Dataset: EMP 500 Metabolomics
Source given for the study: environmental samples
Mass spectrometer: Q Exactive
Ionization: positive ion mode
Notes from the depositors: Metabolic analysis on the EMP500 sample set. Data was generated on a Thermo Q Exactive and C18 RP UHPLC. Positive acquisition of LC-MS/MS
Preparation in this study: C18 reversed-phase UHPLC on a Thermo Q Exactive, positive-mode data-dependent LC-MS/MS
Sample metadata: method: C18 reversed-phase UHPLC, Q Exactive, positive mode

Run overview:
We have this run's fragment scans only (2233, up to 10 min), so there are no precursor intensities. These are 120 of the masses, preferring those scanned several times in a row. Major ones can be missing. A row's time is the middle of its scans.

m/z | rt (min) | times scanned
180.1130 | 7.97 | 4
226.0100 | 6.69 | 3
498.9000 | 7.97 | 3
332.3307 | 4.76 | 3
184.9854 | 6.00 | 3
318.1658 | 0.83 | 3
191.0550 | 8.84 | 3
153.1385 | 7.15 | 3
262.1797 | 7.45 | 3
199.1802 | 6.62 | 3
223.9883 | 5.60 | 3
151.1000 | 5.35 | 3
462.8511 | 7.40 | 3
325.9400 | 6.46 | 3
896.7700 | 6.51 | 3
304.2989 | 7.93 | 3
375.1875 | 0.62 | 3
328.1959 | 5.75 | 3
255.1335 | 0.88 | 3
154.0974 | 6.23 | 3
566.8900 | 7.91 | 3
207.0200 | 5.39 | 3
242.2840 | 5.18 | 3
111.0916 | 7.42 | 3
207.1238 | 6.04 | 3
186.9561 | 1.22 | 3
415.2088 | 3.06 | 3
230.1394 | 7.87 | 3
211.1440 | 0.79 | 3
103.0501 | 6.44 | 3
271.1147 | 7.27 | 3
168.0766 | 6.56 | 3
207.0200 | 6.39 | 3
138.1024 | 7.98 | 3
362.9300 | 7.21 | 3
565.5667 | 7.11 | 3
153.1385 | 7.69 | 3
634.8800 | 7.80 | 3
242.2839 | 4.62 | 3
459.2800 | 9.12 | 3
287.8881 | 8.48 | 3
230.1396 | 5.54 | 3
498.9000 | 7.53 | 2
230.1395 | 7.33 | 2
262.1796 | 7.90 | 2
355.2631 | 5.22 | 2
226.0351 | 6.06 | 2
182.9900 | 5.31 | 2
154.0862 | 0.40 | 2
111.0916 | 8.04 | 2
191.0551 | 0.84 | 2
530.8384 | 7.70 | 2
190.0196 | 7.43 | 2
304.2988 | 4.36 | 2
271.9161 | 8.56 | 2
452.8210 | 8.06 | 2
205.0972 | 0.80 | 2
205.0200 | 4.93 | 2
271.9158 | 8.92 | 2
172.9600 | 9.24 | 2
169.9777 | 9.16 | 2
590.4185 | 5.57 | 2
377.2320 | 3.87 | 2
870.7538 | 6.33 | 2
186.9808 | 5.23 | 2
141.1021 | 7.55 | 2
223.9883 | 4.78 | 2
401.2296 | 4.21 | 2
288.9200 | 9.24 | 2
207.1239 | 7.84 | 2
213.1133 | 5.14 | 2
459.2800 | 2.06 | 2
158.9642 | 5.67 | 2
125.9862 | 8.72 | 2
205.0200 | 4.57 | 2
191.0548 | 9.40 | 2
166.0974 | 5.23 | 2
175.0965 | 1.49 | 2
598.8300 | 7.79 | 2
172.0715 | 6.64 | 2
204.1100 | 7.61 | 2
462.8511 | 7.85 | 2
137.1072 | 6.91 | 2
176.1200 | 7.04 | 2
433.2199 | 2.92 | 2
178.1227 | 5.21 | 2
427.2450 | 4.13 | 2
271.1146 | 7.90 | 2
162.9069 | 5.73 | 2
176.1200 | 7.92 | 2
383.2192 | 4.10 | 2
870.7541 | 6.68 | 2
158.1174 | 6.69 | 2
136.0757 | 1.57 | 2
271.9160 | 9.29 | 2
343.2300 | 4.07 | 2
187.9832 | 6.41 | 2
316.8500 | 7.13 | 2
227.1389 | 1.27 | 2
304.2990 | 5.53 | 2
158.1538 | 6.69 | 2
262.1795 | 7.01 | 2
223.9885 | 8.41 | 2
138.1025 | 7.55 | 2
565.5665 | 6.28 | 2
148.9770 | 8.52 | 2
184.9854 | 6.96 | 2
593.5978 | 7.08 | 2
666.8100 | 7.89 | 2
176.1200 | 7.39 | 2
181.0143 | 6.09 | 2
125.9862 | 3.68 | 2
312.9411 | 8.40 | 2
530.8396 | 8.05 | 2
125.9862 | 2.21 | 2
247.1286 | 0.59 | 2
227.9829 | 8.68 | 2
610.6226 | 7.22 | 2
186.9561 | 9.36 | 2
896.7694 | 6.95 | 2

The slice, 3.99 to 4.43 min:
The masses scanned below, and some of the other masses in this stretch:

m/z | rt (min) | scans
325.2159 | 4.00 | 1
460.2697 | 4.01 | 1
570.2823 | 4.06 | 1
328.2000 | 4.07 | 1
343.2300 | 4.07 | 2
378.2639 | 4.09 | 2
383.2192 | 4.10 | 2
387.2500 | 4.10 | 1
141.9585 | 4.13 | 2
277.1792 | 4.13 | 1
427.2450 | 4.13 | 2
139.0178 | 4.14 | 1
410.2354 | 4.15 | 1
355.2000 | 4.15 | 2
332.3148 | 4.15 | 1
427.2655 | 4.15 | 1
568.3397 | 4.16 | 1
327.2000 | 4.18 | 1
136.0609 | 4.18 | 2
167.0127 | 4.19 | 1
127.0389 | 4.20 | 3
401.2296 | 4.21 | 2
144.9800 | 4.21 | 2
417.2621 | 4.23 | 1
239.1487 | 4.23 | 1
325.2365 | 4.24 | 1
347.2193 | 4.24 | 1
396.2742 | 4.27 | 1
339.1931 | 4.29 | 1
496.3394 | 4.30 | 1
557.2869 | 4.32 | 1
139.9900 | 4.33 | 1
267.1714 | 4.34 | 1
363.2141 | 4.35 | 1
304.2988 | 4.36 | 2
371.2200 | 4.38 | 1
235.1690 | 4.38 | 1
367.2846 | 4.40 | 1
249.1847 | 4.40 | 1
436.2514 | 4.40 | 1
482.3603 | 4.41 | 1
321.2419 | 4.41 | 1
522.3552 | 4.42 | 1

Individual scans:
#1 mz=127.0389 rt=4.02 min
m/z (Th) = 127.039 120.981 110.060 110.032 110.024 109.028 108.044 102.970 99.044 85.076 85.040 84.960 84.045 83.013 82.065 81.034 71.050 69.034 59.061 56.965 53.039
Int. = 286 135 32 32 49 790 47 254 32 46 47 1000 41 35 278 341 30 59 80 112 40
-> Composition C6H7O3+; not identified further.

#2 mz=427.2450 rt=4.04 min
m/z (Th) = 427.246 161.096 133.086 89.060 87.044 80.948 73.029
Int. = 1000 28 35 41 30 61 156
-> Tentative composition C24H36NaO5+. This scan alone may not settle the call. Confidence 0.78.
Assigned peaks: 73.029 C3H5O2+; 87.044 C4H7O2+; 161.096 C11H13O+; 427.246 C24H36NaO5+ (precursor)

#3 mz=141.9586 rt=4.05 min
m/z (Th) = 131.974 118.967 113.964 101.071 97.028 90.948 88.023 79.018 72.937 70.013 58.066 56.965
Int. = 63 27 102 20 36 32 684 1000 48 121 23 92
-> Reads as inorganic or metal-containing ion. This scan alone may not settle the call. Confidence 0.78.

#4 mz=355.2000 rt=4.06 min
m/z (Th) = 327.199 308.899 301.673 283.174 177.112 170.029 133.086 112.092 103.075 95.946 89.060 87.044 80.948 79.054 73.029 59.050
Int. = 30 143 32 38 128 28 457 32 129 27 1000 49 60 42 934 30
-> Small ions: 103.075 C5H11O2+, 89.060 C4H9O2+, 73.029 C3H5O2+. Commonly read as 89.060 (polyethylene glycol unit), though other structures fit.

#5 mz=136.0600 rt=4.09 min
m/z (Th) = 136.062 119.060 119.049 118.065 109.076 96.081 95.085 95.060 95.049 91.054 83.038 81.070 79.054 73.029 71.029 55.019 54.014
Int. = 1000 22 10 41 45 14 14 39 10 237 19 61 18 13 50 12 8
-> Small ions: 73.029 C3H5O2+.

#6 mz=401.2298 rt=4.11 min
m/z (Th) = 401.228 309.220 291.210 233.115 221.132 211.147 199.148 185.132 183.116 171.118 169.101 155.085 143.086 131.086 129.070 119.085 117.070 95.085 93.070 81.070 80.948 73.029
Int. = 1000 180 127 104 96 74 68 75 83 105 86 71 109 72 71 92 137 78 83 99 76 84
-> C22H34NaO5+; most likely C22H34O5 as [M+Na]+. No structure assigned. Confidence 0.80.
Assigned peaks: 73.029 C3H5O2+; 81.070 C6H9+; 93.070 C7H9+; 95.085 C7H11+; 117.070 C9H9+; 119.085 C9H11+; 129.070 C10H9+; 131.086 C10H11+; 143.086 C11H11+; 155.085 C12H11+; 169.101 C13H13+; 171.118 C13H15+; 183.116 C14H15+; 185.132 C14H17+; 199.148 C15H19+; 233.115 C12H18NaO3+ loss of C10H16O2; 309.220 C20H30NaO+ loss of C2H4O4; 401.228 C22H34NaO5+ (precursor)

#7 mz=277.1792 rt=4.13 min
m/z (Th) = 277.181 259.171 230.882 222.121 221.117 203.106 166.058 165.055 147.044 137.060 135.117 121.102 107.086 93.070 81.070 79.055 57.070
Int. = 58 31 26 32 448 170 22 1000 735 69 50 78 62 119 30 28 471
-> Composition C17H25O3+; not identified further. Confidence 1.00. Likely class: Cinnamic acids and derivatives.
Assigned peaks: 57.070 C4H9+; 93.070 C7H9+ loss of C10H16O3; 107.086 C8H11+ loss of C9H14O3; 121.102 C9H13+ loss of C8H12O3; 135.117 C10H15+ loss of C7H10O3; 137.060 C8H9O2+ loss of C9H16O; 147.044 C9H7O2+ loss of C8H18O; 165.055 C9H9O3+ loss of C8H16; 203.106 C13H15O2+ loss of C4H10O; 221.117 C13H17O3+ loss of C4H8; 277.181 C17H25O3+ (precursor)

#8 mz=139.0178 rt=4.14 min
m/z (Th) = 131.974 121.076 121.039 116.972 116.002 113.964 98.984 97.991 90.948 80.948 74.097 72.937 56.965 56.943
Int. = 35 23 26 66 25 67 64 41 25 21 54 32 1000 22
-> Reads as inorganic or metal-containing ion. Confidence 0.80.

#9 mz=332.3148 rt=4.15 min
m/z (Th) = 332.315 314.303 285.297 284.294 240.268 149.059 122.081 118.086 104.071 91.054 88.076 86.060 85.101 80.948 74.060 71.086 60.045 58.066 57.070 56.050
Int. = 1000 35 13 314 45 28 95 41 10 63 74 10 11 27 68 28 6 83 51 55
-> Composition C19H42NO3+; not identified further. Confidence 0.97. Likely class: Organonitrogen compounds.
Possible structures for C19H42NO3 [M]+ (probability): CCCCCCCCCCCCCCC[N+](O)(CCO)CCO (in silico), p=0.14; none of these, p=0.86
Assigned peaks: 56.050 C3H6N+; 57.070 C4H9+; 58.066 C3H8N+; 71.086 C5H11+; 74.060 C3H8NO+; 88.076 C4H10NO+; 91.054 C7H7+; 118.086 C5H12NO2+; 122.081 C4H12NO3+; 240.268 C16H34N+ loss of C3H8O3; 284.294 C18H38NO+ loss of CH4O2; 332.315 C19H42NO3+ (precursor)

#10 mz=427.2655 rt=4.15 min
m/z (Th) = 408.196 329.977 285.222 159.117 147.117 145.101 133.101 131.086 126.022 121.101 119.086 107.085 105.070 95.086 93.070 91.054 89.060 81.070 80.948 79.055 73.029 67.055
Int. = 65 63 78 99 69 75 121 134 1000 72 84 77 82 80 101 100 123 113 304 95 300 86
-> Small ions: 159.117 C12H15+, 147.117 C11H15+, 145.101 C11H13+, 133.101 C10H13+, 131.086 C10H11+, 121.101 C9H13+, 119.086 C9H11+, 107.085 C8H11+, 105.070 C8H9+, 95.086 C7H11+, 93.070 C7H9+, 91.054 C7H7+, 89.060 C4H9O2+, 81.070 C6H9+, 79.055 C6H7+, 73.029 C3H5O2+, 67.055 C5H7+.

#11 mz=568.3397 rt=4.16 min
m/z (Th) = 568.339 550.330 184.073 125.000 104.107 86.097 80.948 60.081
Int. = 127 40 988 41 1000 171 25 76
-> lysophosphatidylcholine; LPC 22:6; C30H50NO7P; [M+H]+.
Assigned peaks: 60.081 C3H10N+; 86.097 C5H12N+; 104.107 C5H14NO+; 125.000 C2H6O4P+; 184.073 C5H15NO4P+; 568.339 C30H51NO7P+ (precursor)

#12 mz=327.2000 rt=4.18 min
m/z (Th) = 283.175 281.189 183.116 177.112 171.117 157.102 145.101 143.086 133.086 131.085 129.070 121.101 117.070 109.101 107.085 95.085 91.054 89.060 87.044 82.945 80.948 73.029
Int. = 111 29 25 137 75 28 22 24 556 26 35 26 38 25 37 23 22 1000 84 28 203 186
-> [M+H]+ of C14H30O8, probably heptaethylene glycol, OCCOCCOCCOCCOCCOCCOCCO. Confidence 0.71. Likely class: Organooxygen compounds.
Possible structures for C14H30O8 [M+H]+ (probability): heptaethylene glycol, OCCOCCOCCOCCOCCOCCOCCO, p=0.71; none of these, p=0.29
Assigned peaks: 73.029 C3H5O2+; 87.044 C4H7O2+; 89.060 C4H9O2+ (piece *CCOCCO); 133.086 C6H13O3+ (piece *CCOCCOCCO); 171.117 C13H15+; 177.112 C8H17O4+ (piece *CCOCCOCCOCCO); 283.175 C12H27O7+ loss of C2H4O

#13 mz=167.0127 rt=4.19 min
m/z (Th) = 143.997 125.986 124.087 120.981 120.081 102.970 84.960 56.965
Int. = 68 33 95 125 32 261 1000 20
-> Likely calcium adduct ion: CaC5H7N2O2+. Confidence 0.86.

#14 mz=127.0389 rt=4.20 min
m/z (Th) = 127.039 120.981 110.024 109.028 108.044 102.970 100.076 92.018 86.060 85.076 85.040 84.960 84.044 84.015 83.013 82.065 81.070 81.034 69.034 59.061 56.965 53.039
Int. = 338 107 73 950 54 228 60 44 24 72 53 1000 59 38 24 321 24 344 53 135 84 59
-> Composition C6H7O3+; not identified further. This scan alone may not settle the call.

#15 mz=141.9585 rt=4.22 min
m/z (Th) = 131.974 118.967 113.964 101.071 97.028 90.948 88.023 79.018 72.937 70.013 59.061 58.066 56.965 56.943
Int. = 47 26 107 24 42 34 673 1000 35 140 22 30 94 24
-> Reads as inorganic or metal-containing ion. This scan alone may not settle the call. Confidence 0.78.

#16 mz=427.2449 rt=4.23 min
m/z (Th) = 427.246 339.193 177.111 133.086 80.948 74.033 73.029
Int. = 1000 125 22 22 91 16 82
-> Tentative composition C24H36NaO5+. Confidence 0.82.
Possible structures for C24H36O5 [M+Na]+ (probability): C=C1C(=O)C23C(O)CC4C(C)(C)CCC(OC(=O)CCC)C4(C)C2CCC1C3O, p=0.06; CCCC(=O)OC1(C)CCC2C(C)C(=O)OC3(C)CCC=C(C)CC4OC3C2C41, p=0.05; C=C1CC2OC(C3C(C(C)C)CC(O)C(=C)C23)C(C)(OC(=O)CCC)CCC1=O, p=0.03; none of these, p=0.86
Assigned peaks: 73.029 C3H5O2+; 339.193 C20H28NaO3+ loss of C4H8O2; 427.246 C24H36NaO5+ (precursor)

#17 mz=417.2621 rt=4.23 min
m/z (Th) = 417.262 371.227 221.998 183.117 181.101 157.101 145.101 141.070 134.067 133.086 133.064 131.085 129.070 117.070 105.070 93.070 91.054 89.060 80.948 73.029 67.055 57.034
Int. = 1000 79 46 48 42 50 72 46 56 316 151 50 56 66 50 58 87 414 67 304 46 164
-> Composition C25H37O5+; not identified further. This scan alone may not settle the call. Confidence 0.92.
Assigned peaks: 57.034 C3H5O+; 67.055 C5H7+; 73.029 C3H5O2+; 91.054 C7H7+; 93.070 C7H9+; 105.070 C8H9+; 117.070 C9H9+; 129.070 C10H9+; 131.085 C10H11+; 133.064 C9H9O+; 141.070 C11H9+; 145.101 C11H13+; 157.101 C12H13+; 181.101 C14H13+; 183.117 C14H15+; 417.262 C25H37O5+ (precursor)

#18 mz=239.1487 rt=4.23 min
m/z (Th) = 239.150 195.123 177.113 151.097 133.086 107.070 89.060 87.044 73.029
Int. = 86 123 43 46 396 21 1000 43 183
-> [M+H]+ of C10H22O6, probably pentaethylene glycol, OCCOCCOCCOCCOCCO. Confidence 0.88.
Possible structures for C10H22O6 [M+H]+ (probability): pentaethylene glycol, OCCOCCOCCOCCOCCO, p=0.88; none of these, p=0.12
Assigned peaks: 73.029 C3H5O2+; 87.044 C4H7O2+; 89.060 C4H9O2+ (piece *CCOCCO); 133.086 C6H13O3+ (piece *CCOCCOCCO); 151.097 C6H15O4+ (piece *OCCOCCOCCO); 177.113 C8H17O4+ (piece *CCOCCOCCOCCO); 195.123 C8H19O5+ loss of C2H4O; 239.150 C10H23O6+ (precursor)

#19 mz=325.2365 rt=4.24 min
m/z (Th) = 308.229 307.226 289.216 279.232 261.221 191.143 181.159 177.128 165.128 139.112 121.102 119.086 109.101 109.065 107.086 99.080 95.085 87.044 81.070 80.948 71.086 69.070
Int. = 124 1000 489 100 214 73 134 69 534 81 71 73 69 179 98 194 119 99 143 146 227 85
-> Level 3: related to FA 18:2;O, with +CO (+27.9949 Da). (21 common, 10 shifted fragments) That gives C19H32O4 ([M+H]+). Treat the relationship as a lead only.
Assigned peaks: 81.070 C6H9+; 95.085 C7H11+; 99.080 C6H11O+; 107.086 C8H11+; 109.065 C7H9O+; 109.101 C8H13+; 119.086 C9H11+; 121.102 C9H13+; 139.112 C9H15O+ loss of C10H18O3; 165.128 C11H17O+ loss of C8H16O3; 177.128 C12H17O+ loss of C7H16O3; 181.159 C12H21O+ loss of C7H12O3; 191.143 C13H19O+ loss of C6H14O3; 261.221 C18H29O+ loss of CH2O2 + H2O; 279.232 C18H31O2+ loss of CH2O2; 289.216 C19H29O2+ loss of 2 H2O; 307.226 C19H31O3+ loss of H2O

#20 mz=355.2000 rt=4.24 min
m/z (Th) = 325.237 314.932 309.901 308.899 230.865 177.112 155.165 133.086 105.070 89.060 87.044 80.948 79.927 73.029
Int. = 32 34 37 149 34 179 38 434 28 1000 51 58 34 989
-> Small ions: 133.086 C6H13O3+, 89.060 C4H9O2+, 87.044 C4H7O2+, 73.029 C3H5O2+. Commonly read as 133.086 (polyethylene glycol unit), 89.060 (polyethylene glycol unit), though other structures fit. Candidate ion formulas, none certain: C17H33NaO4P+, score 0.12.

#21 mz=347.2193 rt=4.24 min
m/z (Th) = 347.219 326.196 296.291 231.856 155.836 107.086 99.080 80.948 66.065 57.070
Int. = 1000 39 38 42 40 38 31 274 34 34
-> Elutes with scan 19, and the two masses fit one molecule, C19H32O4, as [M+H]+ there and [M+Na]+ here. So this ion is probably C19H32NaO4+.

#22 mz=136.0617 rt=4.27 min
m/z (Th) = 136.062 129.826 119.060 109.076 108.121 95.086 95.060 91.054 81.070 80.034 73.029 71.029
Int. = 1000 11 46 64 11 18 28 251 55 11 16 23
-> Tentative composition C5H6N5+.

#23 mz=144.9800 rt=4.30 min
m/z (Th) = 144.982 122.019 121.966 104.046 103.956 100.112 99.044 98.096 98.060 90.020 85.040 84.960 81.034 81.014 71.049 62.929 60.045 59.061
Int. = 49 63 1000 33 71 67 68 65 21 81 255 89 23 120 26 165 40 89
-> No annotation.

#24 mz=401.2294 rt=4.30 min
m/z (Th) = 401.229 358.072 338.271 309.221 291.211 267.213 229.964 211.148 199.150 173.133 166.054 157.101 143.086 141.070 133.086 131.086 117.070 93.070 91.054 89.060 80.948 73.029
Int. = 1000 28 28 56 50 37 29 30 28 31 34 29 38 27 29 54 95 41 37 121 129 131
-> Tentative composition C22H34NaO5+. Confidence 0.80.
Assigned peaks: 73.029 C3H5O2+; 91.054 C7H7+; 93.070 C7H9+; 117.070 C9H9+; 131.086 C10H11+; 141.070 C11H9+; 143.086 C11H11+; 157.101 C12H13+; 173.133 C13H17+; 211.148 C16H19+; 309.221 C22H29O+; 401.229 C22H34NaO5+ (precursor)

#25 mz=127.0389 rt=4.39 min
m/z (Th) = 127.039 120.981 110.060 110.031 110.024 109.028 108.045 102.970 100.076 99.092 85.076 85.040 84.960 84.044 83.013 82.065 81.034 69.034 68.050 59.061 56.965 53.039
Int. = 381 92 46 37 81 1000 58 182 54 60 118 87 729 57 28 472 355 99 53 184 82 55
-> Composition C6H7O3+; not identified further.

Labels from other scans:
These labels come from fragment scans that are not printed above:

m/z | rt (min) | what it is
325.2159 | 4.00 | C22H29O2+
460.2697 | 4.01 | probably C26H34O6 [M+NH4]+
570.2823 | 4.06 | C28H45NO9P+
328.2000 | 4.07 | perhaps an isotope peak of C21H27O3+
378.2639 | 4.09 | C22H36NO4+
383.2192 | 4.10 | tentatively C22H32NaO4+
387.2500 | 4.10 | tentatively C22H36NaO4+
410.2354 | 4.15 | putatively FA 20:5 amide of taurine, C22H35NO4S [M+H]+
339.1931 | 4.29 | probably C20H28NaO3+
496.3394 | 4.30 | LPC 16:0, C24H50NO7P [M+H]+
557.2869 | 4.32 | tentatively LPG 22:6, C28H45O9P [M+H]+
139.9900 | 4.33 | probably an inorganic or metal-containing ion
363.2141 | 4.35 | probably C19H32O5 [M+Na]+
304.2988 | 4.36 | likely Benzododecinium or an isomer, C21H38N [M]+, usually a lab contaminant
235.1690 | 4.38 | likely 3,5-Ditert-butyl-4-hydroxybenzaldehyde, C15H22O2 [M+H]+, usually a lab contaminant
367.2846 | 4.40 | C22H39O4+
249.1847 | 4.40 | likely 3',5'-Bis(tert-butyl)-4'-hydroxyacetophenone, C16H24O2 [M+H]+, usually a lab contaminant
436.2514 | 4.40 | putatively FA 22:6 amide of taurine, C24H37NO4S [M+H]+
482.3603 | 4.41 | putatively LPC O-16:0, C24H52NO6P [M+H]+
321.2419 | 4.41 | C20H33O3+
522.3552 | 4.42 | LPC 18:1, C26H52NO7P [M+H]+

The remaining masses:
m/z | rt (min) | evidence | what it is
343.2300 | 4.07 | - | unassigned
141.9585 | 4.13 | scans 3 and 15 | probably an inorganic or metal-containing ion
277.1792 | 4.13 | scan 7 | C17H25O3+
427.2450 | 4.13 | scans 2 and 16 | tentatively C24H36NaO5+
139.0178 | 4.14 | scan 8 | probably an inorganic or metal-containing ion
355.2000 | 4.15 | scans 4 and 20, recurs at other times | unassigned (perhaps background, or a peak's tail)
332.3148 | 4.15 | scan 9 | C19H42NO3+
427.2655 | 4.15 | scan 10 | unassigned
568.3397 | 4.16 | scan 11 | LPC 22:6, C30H50NO7P [M+H]+
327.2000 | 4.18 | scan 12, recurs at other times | likely heptaethylene glycol, C14H30O8 [M+H]+, usually a lab contaminant (perhaps background, or a peak's tail)
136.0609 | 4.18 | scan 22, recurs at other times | tentatively C5H6N5+ (perhaps background, or a peak's tail)
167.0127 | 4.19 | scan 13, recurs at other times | probably a calcium adduct ion (perhaps background, or a peak's tail)
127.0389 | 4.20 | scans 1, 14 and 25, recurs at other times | probably C6H7O3+ (perhaps background, or a peak's tail)
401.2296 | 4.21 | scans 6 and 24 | probably C22H34O5 [M+Na]+
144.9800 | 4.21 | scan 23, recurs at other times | unassigned (perhaps background, or a peak's tail)
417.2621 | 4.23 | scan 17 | probably C25H37O5+
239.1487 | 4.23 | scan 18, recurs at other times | likely pentaethylene glycol, C10H22O6 [M+H]+, usually a lab contaminant (perhaps background, or a peak's tail)
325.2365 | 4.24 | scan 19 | probably C19H32O4 [M+H]+
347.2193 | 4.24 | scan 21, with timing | probably [M+Na]+ of the molecule that gives 325.2365 (C19H32O4)
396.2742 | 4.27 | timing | probably [M+NH4]+ of the molecule that gives 401.2296 (C22H34O5)
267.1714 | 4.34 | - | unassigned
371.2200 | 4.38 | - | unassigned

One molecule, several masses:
- At 4.21 min, 2 masses probably come from one molecule, C22H34O5: 401.2296 [M+Na]+ and 396.2742 [M+NH4]+.
- At 4.24 min, 2 masses probably come from one molecule, C19H32O4: 325.2365 [M+H]+ and 347.2193 [M+Na]+.